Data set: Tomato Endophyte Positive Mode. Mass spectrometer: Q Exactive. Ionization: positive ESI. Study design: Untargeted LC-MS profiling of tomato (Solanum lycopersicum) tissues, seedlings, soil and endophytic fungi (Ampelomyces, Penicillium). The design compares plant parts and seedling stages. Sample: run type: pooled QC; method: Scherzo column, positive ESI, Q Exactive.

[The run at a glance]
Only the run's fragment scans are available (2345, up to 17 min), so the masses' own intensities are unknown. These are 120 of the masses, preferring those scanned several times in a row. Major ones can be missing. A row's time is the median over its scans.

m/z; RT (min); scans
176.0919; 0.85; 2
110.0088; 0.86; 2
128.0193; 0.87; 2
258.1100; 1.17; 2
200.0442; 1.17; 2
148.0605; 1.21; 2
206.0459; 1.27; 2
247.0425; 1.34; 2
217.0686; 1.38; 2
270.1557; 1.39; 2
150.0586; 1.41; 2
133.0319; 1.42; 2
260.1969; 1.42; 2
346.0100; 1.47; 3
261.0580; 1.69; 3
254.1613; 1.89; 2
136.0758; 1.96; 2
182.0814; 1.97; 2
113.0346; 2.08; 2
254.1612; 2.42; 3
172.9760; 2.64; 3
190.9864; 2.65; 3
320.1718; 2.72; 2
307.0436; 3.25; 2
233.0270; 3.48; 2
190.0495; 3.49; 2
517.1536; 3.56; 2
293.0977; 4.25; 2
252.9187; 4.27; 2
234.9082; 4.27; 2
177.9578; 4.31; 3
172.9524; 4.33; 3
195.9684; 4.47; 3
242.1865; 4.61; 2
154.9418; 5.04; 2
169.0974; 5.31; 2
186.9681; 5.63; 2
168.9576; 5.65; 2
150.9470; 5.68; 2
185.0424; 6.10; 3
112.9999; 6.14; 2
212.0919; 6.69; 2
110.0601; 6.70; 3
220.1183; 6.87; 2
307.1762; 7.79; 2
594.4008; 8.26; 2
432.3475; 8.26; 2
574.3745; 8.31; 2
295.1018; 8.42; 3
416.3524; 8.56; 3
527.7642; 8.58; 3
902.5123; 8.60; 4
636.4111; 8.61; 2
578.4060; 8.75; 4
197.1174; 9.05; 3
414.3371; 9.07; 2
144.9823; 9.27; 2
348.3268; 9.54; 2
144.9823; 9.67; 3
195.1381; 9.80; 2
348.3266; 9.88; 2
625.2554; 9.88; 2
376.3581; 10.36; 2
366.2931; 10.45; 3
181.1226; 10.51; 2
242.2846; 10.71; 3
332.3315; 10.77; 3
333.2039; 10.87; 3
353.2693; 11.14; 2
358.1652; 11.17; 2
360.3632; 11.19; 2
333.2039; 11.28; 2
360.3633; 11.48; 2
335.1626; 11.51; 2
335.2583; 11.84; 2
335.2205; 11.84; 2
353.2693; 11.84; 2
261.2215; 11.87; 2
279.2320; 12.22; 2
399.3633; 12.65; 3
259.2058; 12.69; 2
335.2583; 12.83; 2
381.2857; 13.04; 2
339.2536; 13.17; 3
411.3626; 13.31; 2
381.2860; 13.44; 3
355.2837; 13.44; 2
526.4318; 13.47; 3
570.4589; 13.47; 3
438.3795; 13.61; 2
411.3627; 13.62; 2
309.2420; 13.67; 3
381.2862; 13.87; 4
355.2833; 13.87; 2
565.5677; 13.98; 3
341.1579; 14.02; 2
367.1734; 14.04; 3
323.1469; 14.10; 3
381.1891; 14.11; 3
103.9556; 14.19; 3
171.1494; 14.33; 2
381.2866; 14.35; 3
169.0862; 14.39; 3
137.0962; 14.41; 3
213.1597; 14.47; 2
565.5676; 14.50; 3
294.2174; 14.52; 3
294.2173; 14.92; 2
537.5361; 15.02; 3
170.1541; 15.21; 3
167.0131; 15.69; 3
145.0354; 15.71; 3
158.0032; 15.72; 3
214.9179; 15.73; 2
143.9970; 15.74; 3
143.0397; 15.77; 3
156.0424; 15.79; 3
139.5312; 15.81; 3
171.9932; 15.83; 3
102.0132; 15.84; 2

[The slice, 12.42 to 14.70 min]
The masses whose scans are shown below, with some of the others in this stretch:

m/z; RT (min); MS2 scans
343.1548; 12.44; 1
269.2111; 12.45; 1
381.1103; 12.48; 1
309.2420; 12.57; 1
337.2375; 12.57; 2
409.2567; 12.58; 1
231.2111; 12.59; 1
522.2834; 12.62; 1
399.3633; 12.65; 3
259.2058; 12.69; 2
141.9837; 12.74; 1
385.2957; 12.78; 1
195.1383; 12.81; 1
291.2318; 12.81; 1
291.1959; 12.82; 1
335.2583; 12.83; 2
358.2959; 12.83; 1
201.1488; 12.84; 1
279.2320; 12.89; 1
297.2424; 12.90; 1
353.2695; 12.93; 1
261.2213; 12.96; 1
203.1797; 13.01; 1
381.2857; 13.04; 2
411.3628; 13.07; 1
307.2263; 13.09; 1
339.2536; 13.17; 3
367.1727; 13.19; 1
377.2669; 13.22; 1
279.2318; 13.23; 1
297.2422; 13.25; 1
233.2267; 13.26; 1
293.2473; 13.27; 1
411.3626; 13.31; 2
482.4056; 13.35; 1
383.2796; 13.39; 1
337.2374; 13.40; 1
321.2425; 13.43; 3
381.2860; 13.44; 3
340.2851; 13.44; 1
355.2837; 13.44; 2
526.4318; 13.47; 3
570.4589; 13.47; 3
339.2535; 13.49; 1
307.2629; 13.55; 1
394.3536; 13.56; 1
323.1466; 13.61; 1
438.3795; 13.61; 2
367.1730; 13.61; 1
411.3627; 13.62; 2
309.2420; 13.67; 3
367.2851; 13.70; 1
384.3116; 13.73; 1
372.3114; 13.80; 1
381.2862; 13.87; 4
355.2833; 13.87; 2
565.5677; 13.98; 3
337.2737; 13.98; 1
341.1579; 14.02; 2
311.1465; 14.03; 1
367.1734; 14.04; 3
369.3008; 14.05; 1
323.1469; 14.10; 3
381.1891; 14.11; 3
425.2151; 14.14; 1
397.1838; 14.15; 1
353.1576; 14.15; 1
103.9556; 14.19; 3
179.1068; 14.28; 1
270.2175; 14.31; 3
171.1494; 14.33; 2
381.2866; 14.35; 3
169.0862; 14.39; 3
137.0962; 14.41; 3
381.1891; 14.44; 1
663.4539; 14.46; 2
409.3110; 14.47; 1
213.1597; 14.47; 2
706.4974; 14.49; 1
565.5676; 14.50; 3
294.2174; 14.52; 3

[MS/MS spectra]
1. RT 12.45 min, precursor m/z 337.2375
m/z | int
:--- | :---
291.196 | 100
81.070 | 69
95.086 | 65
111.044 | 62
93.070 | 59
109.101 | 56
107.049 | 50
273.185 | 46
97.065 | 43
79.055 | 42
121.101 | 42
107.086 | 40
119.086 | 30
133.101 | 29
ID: Ion formula C20H33O4+; adduct and structure open. Confidence 1.00.
Peaks: 79.055 = C6H7+ | 81.070 = C6H9+ | 93.070 = C7H9+ | 95.086 = C7H11+ | 97.065 = C6H9O+ | 107.049 = C7H7O+ | 107.086 = C8H11+ | 109.101 = C8H13+ | 111.044 = C6H7O2+ | 119.086 = C9H11+ | 121.101 = C9H13+ | 133.101 = C10H13+ | 273.185 = C18H25O2+ | 291.196 = C18H27O3+ loss of C2H6O

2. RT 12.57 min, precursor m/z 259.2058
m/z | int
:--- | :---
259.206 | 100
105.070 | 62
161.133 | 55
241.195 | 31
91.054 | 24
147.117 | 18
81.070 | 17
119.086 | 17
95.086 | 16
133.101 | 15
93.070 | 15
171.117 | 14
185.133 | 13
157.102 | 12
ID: Ion formula C18H27O+; adduct and structure open. Confidence 1.00. Likely class: Fatty Acyls.
Peaks: 81.070 = C6H9+ loss of C12H18O | 91.054 = C7H7+ loss of C11H20O | 93.070 = C7H9+ loss of C11H18O | 95.086 = C7H11+ loss of C11H16O | 105.070 = C8H9+ loss of C10H18O | 119.086 = C9H11+ loss of C9H16O | 133.101 = C10H13+ loss of C8H14O | 147.117 = C11H15+ loss of C7H12O | 157.102 = C12H13+ loss of C6H14O | 161.133 = C12H17+ loss of C6H10O | 171.117 = C13H15+ loss of C5H12O | 185.133 = C14H17+ loss of C4H10O | 241.195 = C18H25+ loss of H2O | 259.206 = C18H27O+ precursor

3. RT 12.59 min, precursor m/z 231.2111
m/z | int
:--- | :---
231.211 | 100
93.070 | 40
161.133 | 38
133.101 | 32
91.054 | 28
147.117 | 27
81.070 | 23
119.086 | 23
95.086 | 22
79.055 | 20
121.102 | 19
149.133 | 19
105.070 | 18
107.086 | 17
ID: Ion formula C17H27+; adduct and structure open. Confidence 1.00.
Peaks: 79.055 = C6H7+ loss of C11H20 | 81.070 = C6H9+ loss of C11H18 | 91.054 = C7H7+ loss of C10H20 | 93.070 = C7H9+ loss of C10H18 | 95.086 = C7H11+ loss of C10H16 | 105.070 = C8H9+ loss of C9H18 | 107.086 = C8H11+ loss of C9H16 | 119.086 = C9H11+ loss of C8H16 | 121.102 = C9H13+ loss of C8H14 | 133.101 = C10H13+ loss of C7H14 | 147.117 = C11H15+ loss of C6H12 | 149.133 = C11H17+ loss of C6H10 | 161.133 = C12H17+ loss of C5H10 | 231.211 = C17H27+ precursor

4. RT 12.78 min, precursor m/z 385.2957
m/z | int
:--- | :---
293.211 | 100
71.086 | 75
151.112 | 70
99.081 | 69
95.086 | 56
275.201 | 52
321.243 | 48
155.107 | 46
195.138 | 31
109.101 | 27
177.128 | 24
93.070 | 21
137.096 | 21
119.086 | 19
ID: Best ion formula, uncertain: C22H41O5+. Confidence 0.54.
Peaks: 71.086 = C5H11+ | 93.070 = C7H9+ | 95.086 = C7H11+ | 99.081 = C6H11O+ | 109.101 = C8H13+ | 119.086 = C9H11+ | 137.096 = C9H13O+ | 151.112 = C10H15O+ | 155.107 = C9H15O2+ | 177.128 = C12H17O+ | 195.138 = C12H19O2+ loss of C10H22O3 | 321.243 = C20H33O3+

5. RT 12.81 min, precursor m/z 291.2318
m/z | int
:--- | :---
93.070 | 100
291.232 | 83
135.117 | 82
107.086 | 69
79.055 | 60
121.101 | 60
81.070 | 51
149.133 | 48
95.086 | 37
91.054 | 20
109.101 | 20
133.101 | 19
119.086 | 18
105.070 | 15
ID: Ion formula C19H31O2+; adduct and structure open. Confidence 1.00. Likely class: Fatty Acyls.
Peaks: 79.055 = C6H7+ | 81.070 = C6H9+ | 91.054 = C7H7+ | 93.070 = C7H9+ loss of C12H22O2 | 95.086 = C7H11+ loss of C12H20O2 | 105.070 = C8H9+ loss of C11H22O2 | 107.086 = C8H11+ loss of C11H20O2 | 109.101 = C8H13+ loss of C11H18O2 | 119.086 = C9H11+ loss of C10H20O2 | 121.101 = C9H13+ loss of C10H18O2 | 133.101 = C10H13+ loss of C9H18O2 | 135.117 = C10H15+ loss of C9H16O2 | 149.133 = C11H17+ loss of C8H14O2 | 291.232 = C19H31O2+ precursor

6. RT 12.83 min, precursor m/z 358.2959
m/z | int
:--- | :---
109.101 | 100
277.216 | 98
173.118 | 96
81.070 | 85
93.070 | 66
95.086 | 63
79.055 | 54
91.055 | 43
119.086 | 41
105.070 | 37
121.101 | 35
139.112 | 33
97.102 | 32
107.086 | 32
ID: Best ion formula, uncertain: C20H40NO4+. Confidence 0.72.
Peaks: 79.055 = C6H7+ | 81.070 = C6H9+ | 91.055 = C7H7+ | 93.070 = C7H9+ | 95.086 = C7H11+ | 97.102 = C7H13+ | 105.070 = C8H9+ | 107.086 = C8H11+ | 109.101 = C8H13+ | 119.086 = C9H11+ | 121.101 = C9H13+ | 139.112 = C9H15O+ | 173.118 = C9H17O3+ loss of C11H23NO | 277.216 = C18H29O2+

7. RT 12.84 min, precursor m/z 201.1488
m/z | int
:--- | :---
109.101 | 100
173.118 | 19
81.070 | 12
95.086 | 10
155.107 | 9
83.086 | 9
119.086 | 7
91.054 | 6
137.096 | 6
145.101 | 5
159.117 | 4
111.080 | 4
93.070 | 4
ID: Likely formula C11H20O3 ([M+H]+, ion C11H21O3+). Confidence 0.99. Likely class: Fatty Acyls.
Ranked candidates for C11H20O3 [M+H]+: 0.25 Ethyl 9-oxononanoate, CCOC(=O)CCCCCCCC=O | 0.75 other
Peaks: 81.070 = C6H9+ loss of C5H12O3 | 83.086 = C6H11+ loss of C5H10O3 | 91.054 = C7H7+ | 93.070 = C7H9+ | 95.086 = C7H11+ loss of C4H10O3 | 109.101 = C8H13+ loss of C3H8O3 | 111.080 = C7H11O+ loss of C4H10O2 | 119.086 = C9H11+ | 137.096 = C9H13O+ | 155.107 = C9H15O2+ loss of C2H6O | 173.118 = C9H17O3+ loss of C2H4

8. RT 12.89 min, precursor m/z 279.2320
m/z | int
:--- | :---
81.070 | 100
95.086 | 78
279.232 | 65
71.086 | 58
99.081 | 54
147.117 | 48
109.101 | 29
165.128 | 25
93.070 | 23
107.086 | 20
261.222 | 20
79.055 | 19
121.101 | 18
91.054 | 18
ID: Ion formula C18H31O2+; adduct and structure open. Confidence 1.00. Likely class: Fatty Acyls.
Peaks: 71.086 = C5H11+ | 79.055 = C6H7+ | 81.070 = C6H9+ loss of C12H22O2 | 91.054 = C7H7+ loss of C11H24O2 | 93.070 = C7H9+ loss of C11H22O2 | 95.086 = C7H11+ loss of C11H20O2 | 99.081 = C6H11O+ loss of C12H20O | 107.086 = C8H11+ loss of C10H20O2 | 109.101 = C8H13+ loss of C10H18O2 | 121.101 = C9H13+ loss of C9H18O2 | 147.117 = C11H15+ loss of C7H16O2 | 165.128 = C11H17O+ loss of C7H14O | 261.222 = C18H29O+ loss of H2O | 279.232 = C18H31O2+ precursor

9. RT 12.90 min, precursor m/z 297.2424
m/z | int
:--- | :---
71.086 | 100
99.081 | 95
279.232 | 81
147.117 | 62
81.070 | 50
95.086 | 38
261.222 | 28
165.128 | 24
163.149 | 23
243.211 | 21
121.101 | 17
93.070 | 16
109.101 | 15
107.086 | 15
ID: Ion formula C18H33O3+; adduct and structure open. Confidence 1.00.
Peaks: 71.086 = C5H11+ | 81.070 = C6H9+ | 93.070 = C7H9+ | 95.086 = C7H11+ | 99.081 = C6H11O+ loss of C12H22O2 | 107.086 = C8H11+ loss of C10H22O3 | 109.101 = C8H13+ loss of C10H20O3 | 121.101 = C9H13+ loss of C9H20O3 | 147.117 = C11H15+ | 163.149 = C12H19+ loss of C6H14O3 | 165.128 = C11H17O+ loss of C7H16O2 | 243.211 = C18H27+ loss of 3 H2O | 261.222 = C18H29O+ loss of 2 H2O | 279.232 = C18H31O2+ loss of H2O

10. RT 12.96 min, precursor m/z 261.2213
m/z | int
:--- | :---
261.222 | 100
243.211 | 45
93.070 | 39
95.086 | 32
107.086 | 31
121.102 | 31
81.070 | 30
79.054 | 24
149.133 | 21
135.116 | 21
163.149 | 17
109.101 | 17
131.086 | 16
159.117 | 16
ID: Ion formula C18H29O+; adduct and structure open. Confidence 1.00. Likely class: Fatty Acyls.
Peaks: 79.054 = C6H7+ loss of C12H22O | 81.070 = C6H9+ loss of C12H20O | 93.070 = C7H9+ loss of C11H20O | 95.086 = C7H11+ loss of C11H18O | 107.086 = C8H11+ loss of C10H18O | 109.101 = C8H13+ loss of C10H16O | 121.102 = C9H13+ loss of C9H16O | 131.086 = C10H11+ loss of C8H18O | 135.116 = C10H15+ loss of C8H14O | 149.133 = C11H17+ loss of C7H12O | 159.117 = C12H15+ loss of C6H14O | 163.149 = C12H19+ loss of C6H10O | 243.211 = C18H27+ loss of H2O | 261.222 = C18H29O+ precursor

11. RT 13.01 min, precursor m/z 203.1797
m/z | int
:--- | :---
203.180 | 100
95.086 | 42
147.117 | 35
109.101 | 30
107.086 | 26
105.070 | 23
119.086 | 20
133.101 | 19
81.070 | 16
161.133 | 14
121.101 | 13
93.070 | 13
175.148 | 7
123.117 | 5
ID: Ion formula C15H23+; adduct and structure open. Confidence 1.00.
Peaks: 81.070 = C6H9+ loss of C9H14 | 93.070 = C7H9+ loss of C8H14 | 95.086 = C7H11+ loss of C8H12 | 105.070 = C8H9+ loss of C7H14 | 107.086 = C8H11+ loss of C7H12 | 109.101 = C8H13+ loss of C7H10 | 119.086 = C9H11+ loss of C6H12 | 121.101 = C9H13+ loss of C6H10 | 123.117 = C9H15+ loss of C6H8 | 133.101 = C10H13+ loss of C5H10 | 147.117 = C11H15+ loss of C4H8 | 161.133 = C12H17+ loss of C3H6 | 175.148 = C13H19+ loss of C2H4 | 203.180 = C15H23+ precursor

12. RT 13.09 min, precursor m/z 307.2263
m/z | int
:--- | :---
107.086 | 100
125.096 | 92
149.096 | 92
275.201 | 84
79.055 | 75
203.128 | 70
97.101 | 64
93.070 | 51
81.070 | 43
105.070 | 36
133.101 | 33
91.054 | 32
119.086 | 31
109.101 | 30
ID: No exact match. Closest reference: FA 18:4;O ([M+H]+ 293.2111), shifted by +14.0157 (+CH2). 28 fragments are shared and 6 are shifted. That gives C19H30O3 ([M+H]+). Most simply one more CH2 (methylated form or homolog), position undetermined. The formula is firmer than the structure.
Peaks: 79.055 = C6H7+ | 81.070 = C6H9+ | 91.054 = C7H7+ | 93.070 = C7H9+ | 97.101 = C7H13+ | 105.070 = C8H9+ | 107.086 = C8H11+ | 109.101 = C8H13+ loss of C11H18O3 | 119.086 = C9H11+ loss of C10H20O3 | 125.096 = C8H13O+ loss of C11H18O2 | 133.101 = C10H13+ loss of C9H18O3 | 149.096 = C10H13O+ loss of C9H18O2 | 275.201 = C18H27O2+ loss of CH4O

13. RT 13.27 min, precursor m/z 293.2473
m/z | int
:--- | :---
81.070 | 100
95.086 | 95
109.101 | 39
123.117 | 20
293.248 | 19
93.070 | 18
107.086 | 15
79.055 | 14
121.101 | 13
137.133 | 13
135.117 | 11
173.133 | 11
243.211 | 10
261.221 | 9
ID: Likely formula C19H32O2 ([M+H]+, ion C19H33O2+). Confidence 0.93. Likely class: Fatty Acyls.
Peaks: 79.055 = C6H7+ | 81.070 = C6H9+ | 93.070 = C7H9+ | 95.086 = C7H11+ loss of C12H22O2 | 107.086 = C8H11+ loss of C11H22O2 | 109.101 = C8H13+ loss of C11H20O2 | 121.101 = C9H13+ loss of C10H20O2 | 123.117 = C9H15+ loss of C10H18O2 | 135.117 = C10H15+ loss of C9H18O2 | 137.133 = C10H17+ loss of C9H16O2 | 243.211 = C18H27+ | 261.221 = C18H29O+ loss of CH4O | 293.248 = C19H33O2+ precursor

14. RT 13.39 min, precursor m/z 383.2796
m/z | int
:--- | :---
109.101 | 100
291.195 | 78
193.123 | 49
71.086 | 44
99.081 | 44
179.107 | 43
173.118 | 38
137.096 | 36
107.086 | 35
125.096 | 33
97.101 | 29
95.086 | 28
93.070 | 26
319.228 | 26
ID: Ion formula C22H39O5+; adduct and structure open. Confidence 0.99. Likely class: Fatty Acyls.
Peaks: 71.086 = C5H11+ | 93.070 = C7H9+ | 95.086 = C7H11+ | 97.101 = C7H13+ | 99.081 = C6H11O+ | 107.086 = C8H11+ | 109.101 = C8H13+ | 125.096 = C8H13O+ | 137.096 = C9H13O+ | 173.118 = C9H17O3+ | 179.107 = C11H15O2+ | 193.123 = C12H17O2+ loss of C10H22O3 | 319.228 = C20H31O3+

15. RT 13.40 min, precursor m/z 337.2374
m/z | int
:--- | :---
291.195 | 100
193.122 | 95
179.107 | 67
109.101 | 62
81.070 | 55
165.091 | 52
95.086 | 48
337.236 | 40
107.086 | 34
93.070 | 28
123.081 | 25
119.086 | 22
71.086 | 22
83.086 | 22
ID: Ion formula C20H33O4+; adduct and structure open. Confidence 1.00.
Peaks: 71.086 = C5H11+ | 81.070 = C6H9+ | 83.086 = C6H11+ | 93.070 = C7H9+ | 95.086 = C7H11+ | 107.086 = C8H11+ | 109.101 = C8H13+ | 119.086 = C9H11+ | 123.081 = C8H11O+ | 165.091 = C10H13O2+ loss of C10H20O2 | 179.107 = C11H15O2+ loss of C9H18O2 | 193.122 = C12H17O2+ loss of C8H16O2 | 291.195 = C18H27O3+ loss of C2H6O | 337.236 = C20H33O4+ precursor

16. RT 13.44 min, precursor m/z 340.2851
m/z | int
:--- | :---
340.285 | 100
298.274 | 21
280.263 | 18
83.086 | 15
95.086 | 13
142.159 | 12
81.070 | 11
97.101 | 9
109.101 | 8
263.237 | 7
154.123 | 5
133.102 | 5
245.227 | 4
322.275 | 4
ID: Ion formula C20H38NO3+; adduct and structure open. Confidence 1.00.
Peaks: 81.070 = C6H9+ | 83.086 = C6H11+ | 95.086 = C7H11+ | 97.101 = C7H13+ | 109.101 = C8H13+ | 133.102 = C10H13+ | 142.159 = C9H20N+ loss of C11H18O3 | 154.123 = C9H16NO+ loss of C11H22O2 | 245.227 = C18H29+ | 263.237 = C18H31O+ loss of C2H7NO2 | 280.263 = C18H34NO+ loss of C2H4O2 | 298.274 = C18H36NO2+ loss of C2H2O | 322.275 = C20H36NO2+ loss of H2O | 340.285 = C20H38NO3+ precursor

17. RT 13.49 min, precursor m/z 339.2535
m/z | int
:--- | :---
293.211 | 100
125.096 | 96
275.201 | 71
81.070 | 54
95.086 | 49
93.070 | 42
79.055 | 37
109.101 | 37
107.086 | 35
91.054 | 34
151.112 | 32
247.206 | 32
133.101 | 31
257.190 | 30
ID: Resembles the [M+H-H2O]+ spectrum of FA 18:2;O3 (m/z 311.2217); the precursor differs by +C2H4. 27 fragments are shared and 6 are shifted. That gives C20H35O4+. Treat the relationship as a lead only.
Peaks: 79.055 = C6H7+ | 81.070 = C6H9+ | 91.054 = C7H7+ | 93.070 = C7H9+ | 95.086 = C7H11+ | 107.086 = C8H11+ | 109.101 = C8H13+ | 125.096 = C8H13O+ | 133.101 = C10H13+ | 151.112 = C10H15O+ loss of C10H20O3 | 257.190 = C18H25O+ | 275.201 = C18H27O2+ | 293.211 = C18H29O3+ loss of C2H6O

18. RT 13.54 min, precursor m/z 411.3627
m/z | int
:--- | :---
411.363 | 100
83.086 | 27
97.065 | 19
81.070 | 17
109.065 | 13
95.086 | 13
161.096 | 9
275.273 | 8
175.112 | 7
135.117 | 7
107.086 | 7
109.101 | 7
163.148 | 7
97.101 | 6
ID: Likely formula C29H46O ([M+H]+, ion C29H47O+). Confidence 0.93. Likely class: Steroids and steroid derivatives.
Ranked candidates for C29H46O [M+H]+: 0.49 Stigmasta-4,22-dien-3-one, CCC(C=CC(C)C1CCC2C3CCC4=CC(=O)CCC4(C)C3CCC12C)C(C)C | 0.51 other
Peaks: 81.070 = C6H9+ | 83.086 = C6H11+ | 95.086 = C7H11+ | 97.065 = C6H9O+ | 97.101 = C7H13+ | 107.086 = C8H11+ | 109.065 = C7H9O+ | 109.101 = C8H13+ | 135.117 = C10H15+ | 161.096 = C11H13O+ | 163.148 = C12H19+ | 175.112 = C12H15O+ | 275.273 = C20H35+ loss of C9H12O | 411.363 = C29H47O+ precursor

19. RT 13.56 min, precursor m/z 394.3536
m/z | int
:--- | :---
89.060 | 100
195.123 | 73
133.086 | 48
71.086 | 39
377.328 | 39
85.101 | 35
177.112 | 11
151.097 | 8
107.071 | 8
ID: Likely formula C21H44O5 ([M+NH4]+, ion C21H48NO5+). Confidence 0.96. Likely class: Organooxygen compounds.
Peaks: 71.086 = C5H11+ | 85.101 = C6H13+ | 107.071 = C4H11O3+ | 151.097 = C6H15O4+ | 195.123 = C8H19O5+ loss of C13H29N | 377.328 = C21H45O5+ loss of NH3

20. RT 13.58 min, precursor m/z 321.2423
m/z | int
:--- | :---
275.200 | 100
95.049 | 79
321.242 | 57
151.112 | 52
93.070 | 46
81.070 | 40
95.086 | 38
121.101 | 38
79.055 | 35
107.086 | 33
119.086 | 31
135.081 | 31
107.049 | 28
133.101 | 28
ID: Likely formula C20H32O3 ([M+H]+, ion C20H33O3+). Confidence 0.90.
Peaks: 79.055 = C6H7+ | 81.070 = C6H9+ | 93.070 = C7H9+ | 95.049 = C6H7O+ | 95.086 = C7H11+ | 107.049 = C7H7O+ | 107.086 = C8H11+ | 119.086 = C9H11+ | 121.101 = C9H13+ | 133.101 = C10H13+ loss of C10H20O3 | 135.081 = C9H11O+ loss of C11H22O2 | 151.112 = C10H15O+ loss of C10H18O2 | 275.200 = C18H27O2+ loss of C2H6O | 321.242 = C20H33O3+ precursor

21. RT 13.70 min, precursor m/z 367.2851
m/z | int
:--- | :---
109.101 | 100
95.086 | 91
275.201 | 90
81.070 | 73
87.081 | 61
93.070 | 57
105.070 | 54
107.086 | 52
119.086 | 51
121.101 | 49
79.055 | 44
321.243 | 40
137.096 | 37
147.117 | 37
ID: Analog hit: FA 18:2;O3 | [M+H-H2O]+ | delta +56.0626 | +C4H8. 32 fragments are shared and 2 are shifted. Ion formula C22H39O4+. The formula is firmer than the structure.
Peaks: 79.055 = C6H7+ | 81.070 = C6H9+ | 93.070 = C7H9+ | 95.086 = C7H11+ | 105.070 = C8H9+ | 107.086 = C8H11+ | 109.101 = C8H13+ | 119.086 = C9H11+ | 121.101 = C9H13+ | 137.096 = C9H13O+ | 147.117 = C11H15+

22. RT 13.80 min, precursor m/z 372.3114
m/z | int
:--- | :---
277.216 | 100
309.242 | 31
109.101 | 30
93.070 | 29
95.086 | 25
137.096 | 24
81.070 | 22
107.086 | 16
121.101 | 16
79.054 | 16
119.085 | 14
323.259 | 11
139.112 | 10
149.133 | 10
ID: Best ion formula, uncertain: C21H42NO4+. Confidence 0.86.
Peaks: 79.054 = C6H7+ | 81.070 = C6H9+ | 93.070 = C7H9+ | 95.086 = C7H11+ | 107.086 = C8H11+ | 109.101 = C8H13+ | 119.085 = C9H11+ | 121.101 = C9H13+ | 137.096 = C9H13O+ | 139.112 = C9H15O+ | 149.133 = C11H17+ | 277.216 = C18H29O2+ | 309.242 = C19H33O3+ | 323.259 = C20H35O3+

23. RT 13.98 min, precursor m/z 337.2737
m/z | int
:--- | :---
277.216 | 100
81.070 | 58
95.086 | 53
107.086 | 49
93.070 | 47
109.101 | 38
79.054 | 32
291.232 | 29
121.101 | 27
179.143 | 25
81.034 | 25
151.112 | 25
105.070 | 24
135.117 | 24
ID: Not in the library, but it fragments like Chaulmoogric Acid (O=C(O)CCCCCCCCCCCCC1C=CCC1) offset by +56.0262 = +C3H4O. 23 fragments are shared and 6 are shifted. That gives C21H36O3 ([M+H]+). The scaffold is a hypothesis.
Peaks: 79.054 = C6H7+ | 81.070 = C6H9+ | 93.070 = C7H9+ | 95.086 = C7H11+ | 105.070 = C8H9+ | 107.086 = C8H11+ | 109.101 = C8H13+ | 121.101 = C9H13+ | 135.117 = C10H15+ | 151.112 = C10H15O+ loss of C11H22O2 | 179.143 = C12H19O+ loss of C9H18O2 | 277.216 = C18H29O2+ loss of C3H8O

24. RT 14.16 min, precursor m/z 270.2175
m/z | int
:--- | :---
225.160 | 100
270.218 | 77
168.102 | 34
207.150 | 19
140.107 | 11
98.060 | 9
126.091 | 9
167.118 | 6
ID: Likely formula C14H27N3O2 ([M+H]+, ion C14H28N3O2+). Confidence 0.90.
Peaks: 98.060 = C5H8NO+ loss of C9H20N2O | 126.091 = C7H12NO+ loss of C7H16N2O | 140.107 = C8H14NO+ loss of C6H14N2O | 167.118 = C9H15N2O+ loss of C5H13NO | 168.102 = C9H14NO2+ loss of C5H14N2 | 207.150 = C12H19N2O+ | 225.160 = C12H21N2O2+ loss of C2H7N | 270.218 = C14H28N3O2+ precursor

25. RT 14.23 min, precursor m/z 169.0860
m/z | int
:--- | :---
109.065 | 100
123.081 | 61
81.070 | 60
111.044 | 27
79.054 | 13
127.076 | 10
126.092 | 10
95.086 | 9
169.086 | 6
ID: Likely formula C9H12O3 ([M+H]+, ion C9H13O3+). Confidence 0.83.
Ranked candidates for C9H12O3 [M+H]+: 0.27 3-methyl-2-(3-oxobutyl)-2H-furan-5-one, CC(=O)CCC1OC(=O)C=C1C | 0.14 3,5-dimethyl-5-(2-oxopropyl)furan-2-one, CC(=O)CC1(C)C=C(C)C(=O)O1 | 0.05 CC(=O)CCC1=C(C)COC1=O (in silico) | 0.54 other
Peaks: 79.054 = C6H7+ loss of C3H6O3 | 81.070 = C6H9+ loss of C3H4O3 | 95.086 = C7H11+ loss of C2H2O3 | 109.065 = C7H9O+ loss of C2H4O2 | 111.044 = C6H7O2+ loss of C3H6O | 123.081 = C8H11O+ loss of CH2O2 | 127.076 = C7H11O2+ loss of C2H2O | 169.086 = C9H13O3+ precursor

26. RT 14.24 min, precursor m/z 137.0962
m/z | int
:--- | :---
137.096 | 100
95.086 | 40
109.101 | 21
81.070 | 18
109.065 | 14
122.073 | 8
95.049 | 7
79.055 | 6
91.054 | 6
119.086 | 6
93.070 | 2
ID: Ion formula C9H13O+; adduct and structure open. Confidence 1.00.
Peaks: 79.055 = C6H7+ loss of C3H6O | 81.070 = C6H9+ loss of C3H4O | 91.054 = C7H7+ loss of C2H6O | 93.070 = C7H9+ loss of C2H4O | 95.049 = C6H7O+ loss of C3H6 | 95.086 = C7H11+ loss of C2H2O | 109.065 = C7H9O+ loss of C2H4 | 109.101 = C8H13+ loss of CO | 119.086 = C9H11+ loss of H2O | 122.073 = C8H10O+• | 137.096 = C9H13O+ precursor

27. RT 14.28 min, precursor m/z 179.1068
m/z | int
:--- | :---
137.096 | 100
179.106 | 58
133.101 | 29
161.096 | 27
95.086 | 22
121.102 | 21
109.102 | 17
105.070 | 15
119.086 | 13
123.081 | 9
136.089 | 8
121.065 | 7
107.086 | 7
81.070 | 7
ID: Likely formula C11H14O2 ([M+H]+, ion C11H15O2+). Confidence 0.83. Likely class: Organooxygen compounds.
Ranked candidates for C11H14O2 [M+H]+: 0.16 3-acetyl-2,4,4-trimethylcyclohexa-2,5-dien-1-one, CC(=O)C1=C(C)C(=O)C=CC1(C)C | 0.10 2,6-dimethyl-6-(2-oxopropyl)cyclohexa-2,4-dien-1-one, CC(=O)CC1(C)C=CC=C(C)C1=O | 0.07 5-acetyl-4,6,6-trimethylcyclohexa-2,4-dien-1-one, CC(=O)C1=C(C)C=CC(=O)C1(C)C | 0.67 other
Peaks: 81.070 = C6H9+ loss of C5H6O2 | 95.086 = C7H11+ loss of C4H4O2 | 105.070 = C8H9+ loss of C3H6O2 | 107.086 = C8H11+ loss of C3H4O2 | 109.102 = C8H13+ loss of C3H2O2 | 119.086 = C9H11+ loss of C2H4O2 | 121.065 = C8H9O+ loss of C3H6O | 121.102 = C9H13+ loss of C2H2O2 | 123.081 = C8H11O+ loss of C3H4O | 133.101 = C10H13+ loss of CH2O2 | 137.096 = C9H13O+ loss of C2H2O | 161.096 = C11H13O+ loss of H2O | 179.106 = C11H15O2+ precursor

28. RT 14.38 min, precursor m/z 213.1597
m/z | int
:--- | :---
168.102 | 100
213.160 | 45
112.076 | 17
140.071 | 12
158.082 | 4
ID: Likely formula C11H20N2O2 ([M+H]+, ion C11H21N2O2+). Confidence 0.97.
Peaks: 112.076 = C6H10NO+ loss of C5H11NO | 140.071 = C7H10NO2+ loss of C4H11N | 168.102 = C9H14NO2+ loss of C2H7N | 213.160 = C11H21N2O2+ precursor

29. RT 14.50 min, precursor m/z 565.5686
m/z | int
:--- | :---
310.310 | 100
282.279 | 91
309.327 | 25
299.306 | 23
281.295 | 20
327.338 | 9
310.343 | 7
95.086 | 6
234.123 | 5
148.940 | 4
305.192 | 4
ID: [M+H]+ of C36H72N2O2; probably N-[2-(hexadecanoylamino)ethyl]octadecanamide, CCCCCCCCCCCCCCCCCC(=O)NCCNC(=O)CCCCCCCCCCCCCCC or a near isomer. Confidence 0.73. Likely class: Fatty Acyls.
Peaks: 95.086 = C7H11+ | 281.295 = C18H37N2+ | 282.279 = C18H36NO+ | 299.306 = C18H39N2O+ | 309.327 = C20H41N2+ | 310.310 = C20H40NO+ | 327.338 = C20H43N2O+

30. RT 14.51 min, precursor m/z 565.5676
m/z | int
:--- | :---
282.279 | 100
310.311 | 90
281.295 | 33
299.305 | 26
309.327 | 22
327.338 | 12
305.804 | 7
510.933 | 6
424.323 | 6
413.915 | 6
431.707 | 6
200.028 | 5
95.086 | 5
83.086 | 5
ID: [M+H]+ of C36H72N2O2; probably N-[2-(hexadecanoylamino)ethyl]octadecanamide, CCCCCCCCCCCCCCCCCC(=O)NCCNC(=O)CCCCCCCCCCCCCCC or a near isomer. Confidence 0.72.
Peaks: 83.086 = C6H11+ | 95.086 = C7H11+ | 281.295 = C18H37N2+ | 282.279 = C18H36NO+ | 299.305 = C18H39N2O+ | 309.327 = C20H41N2+ | 310.311 = C20H40NO+ | 327.338 = C20H43N2O+

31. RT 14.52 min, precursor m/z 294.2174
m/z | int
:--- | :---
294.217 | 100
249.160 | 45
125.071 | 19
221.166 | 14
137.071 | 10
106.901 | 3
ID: Mass differences fit C2H7N to 249.160. Candidate ion formulas, none certain: C16H28N3O2+ 0.68. Assuming C16H28N3O2+: assigned product ions: 249.160 C14H21N2O2+, 221.166 C13H21N2O+, 137.071 C7H9N2O+, 125.071 C6H9N2O+. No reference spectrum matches.

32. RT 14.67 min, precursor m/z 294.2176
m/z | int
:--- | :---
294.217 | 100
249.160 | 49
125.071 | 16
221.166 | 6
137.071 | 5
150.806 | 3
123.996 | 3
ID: Mass differences fit C2H7N to 249.160. Candidate ion formulas, none certain: C16H28N3O2+ 0.72. If right, neutral C16H27N3O2, [M+H]+. Assuming C16H28N3O2+: assigned ions: 249.160 C14H21N2O2+, 221.166 C13H21N2O+, 137.071 C7H9N2O+, 125.071 C6H9N2O+. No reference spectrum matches.

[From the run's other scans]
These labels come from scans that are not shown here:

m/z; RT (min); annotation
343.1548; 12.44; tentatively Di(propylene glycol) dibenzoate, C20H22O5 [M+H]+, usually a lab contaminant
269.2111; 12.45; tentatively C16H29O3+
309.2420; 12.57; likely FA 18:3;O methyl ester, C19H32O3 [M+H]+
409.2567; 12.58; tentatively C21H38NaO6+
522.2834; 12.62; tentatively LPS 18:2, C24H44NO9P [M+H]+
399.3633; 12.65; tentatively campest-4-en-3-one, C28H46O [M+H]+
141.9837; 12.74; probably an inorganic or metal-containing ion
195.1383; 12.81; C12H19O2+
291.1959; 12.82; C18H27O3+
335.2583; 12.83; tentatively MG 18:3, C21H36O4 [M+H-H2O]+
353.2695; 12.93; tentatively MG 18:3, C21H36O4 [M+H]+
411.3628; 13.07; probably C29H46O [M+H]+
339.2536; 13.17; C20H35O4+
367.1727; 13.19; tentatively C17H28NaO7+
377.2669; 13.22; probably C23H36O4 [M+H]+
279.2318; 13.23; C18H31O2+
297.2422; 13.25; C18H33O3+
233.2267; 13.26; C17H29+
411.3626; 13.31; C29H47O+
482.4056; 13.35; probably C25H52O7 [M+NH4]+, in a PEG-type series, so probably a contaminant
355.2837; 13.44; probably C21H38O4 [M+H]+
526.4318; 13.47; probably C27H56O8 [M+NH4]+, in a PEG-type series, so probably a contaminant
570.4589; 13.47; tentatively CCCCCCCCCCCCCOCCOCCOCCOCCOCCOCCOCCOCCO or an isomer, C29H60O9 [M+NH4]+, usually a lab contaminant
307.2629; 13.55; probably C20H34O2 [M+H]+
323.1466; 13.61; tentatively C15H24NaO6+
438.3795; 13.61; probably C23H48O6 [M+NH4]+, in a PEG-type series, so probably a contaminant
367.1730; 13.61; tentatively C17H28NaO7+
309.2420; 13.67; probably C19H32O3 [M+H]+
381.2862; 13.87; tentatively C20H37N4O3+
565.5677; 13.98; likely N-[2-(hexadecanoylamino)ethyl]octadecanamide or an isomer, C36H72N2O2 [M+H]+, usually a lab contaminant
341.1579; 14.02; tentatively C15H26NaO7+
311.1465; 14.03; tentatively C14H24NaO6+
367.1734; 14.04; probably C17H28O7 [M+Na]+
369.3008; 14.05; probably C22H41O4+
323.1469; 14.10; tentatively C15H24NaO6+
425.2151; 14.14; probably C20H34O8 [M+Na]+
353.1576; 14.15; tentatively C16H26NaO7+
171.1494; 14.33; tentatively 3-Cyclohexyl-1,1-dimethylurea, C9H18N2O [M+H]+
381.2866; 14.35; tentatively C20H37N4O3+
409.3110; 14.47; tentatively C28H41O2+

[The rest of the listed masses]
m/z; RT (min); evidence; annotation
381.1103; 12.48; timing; probably [M+K]+ of the molecule that gives 343.1548 (tentatively Di(propylene glycol) dibenzoate), usually a lab contaminant
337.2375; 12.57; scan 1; C20H33O4+
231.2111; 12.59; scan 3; C17H27+
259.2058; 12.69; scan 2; C18H27O+
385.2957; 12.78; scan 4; tentatively C22H41O5+
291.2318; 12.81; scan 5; C19H31O2+
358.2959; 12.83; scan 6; tentatively C20H40NO4+
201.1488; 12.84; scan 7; probably C11H20O3 [M+H]+
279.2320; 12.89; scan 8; C18H31O2+
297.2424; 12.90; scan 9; C18H33O3+
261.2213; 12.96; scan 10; C18H29O+
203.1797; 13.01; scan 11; C15H23+
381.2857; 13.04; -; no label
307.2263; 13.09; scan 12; probably C19H30O3 [M+H]+
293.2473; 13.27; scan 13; probably C19H32O2 [M+H]+
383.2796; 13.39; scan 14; C22H39O5+
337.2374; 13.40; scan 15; C20H33O4+
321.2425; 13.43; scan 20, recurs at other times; probably C20H32O3 [M+H]+ (perhaps background, or a peak's tail)
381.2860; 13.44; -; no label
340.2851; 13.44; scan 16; C20H38NO3+
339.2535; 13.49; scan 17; C20H35O4+
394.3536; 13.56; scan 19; probably C21H44O5 [M+NH4]+, in a PEG-type series, so probably a contaminant
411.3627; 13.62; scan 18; probably C29H46O [M+H]+
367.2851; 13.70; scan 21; C22H39O4+
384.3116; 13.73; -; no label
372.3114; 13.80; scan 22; tentatively C21H42NO4+
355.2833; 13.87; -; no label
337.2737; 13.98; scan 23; probably C21H36O3 [M+H]+
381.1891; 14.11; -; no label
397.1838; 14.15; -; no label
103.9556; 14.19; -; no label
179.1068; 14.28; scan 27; probably C11H14O2 [M+H]+
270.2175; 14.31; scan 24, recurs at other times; probably C14H27N3O2 [M+H]+ (perhaps background, or a peak's tail)
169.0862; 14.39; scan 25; probably C9H12O3 [M+H]+
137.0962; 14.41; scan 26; C9H13O+
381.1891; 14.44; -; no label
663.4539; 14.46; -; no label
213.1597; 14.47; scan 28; probably C11H20N2O2 [M+H]+
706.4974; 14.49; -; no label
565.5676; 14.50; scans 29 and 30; likely N-[2-(hexadecanoylamino)ethyl]octadecanamide or an isomer, C36H72N2O2 [M+H]+, usually a lab contaminant
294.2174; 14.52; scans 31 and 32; no label

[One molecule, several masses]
- At 12.44 min, 2 masses probably come from one molecule, tentatively Di(propylene glycol) dibenzoate (C20H22O5), usually a lab contaminant: 343.1548 [M+H]+ and 381.1103 [M+K]+.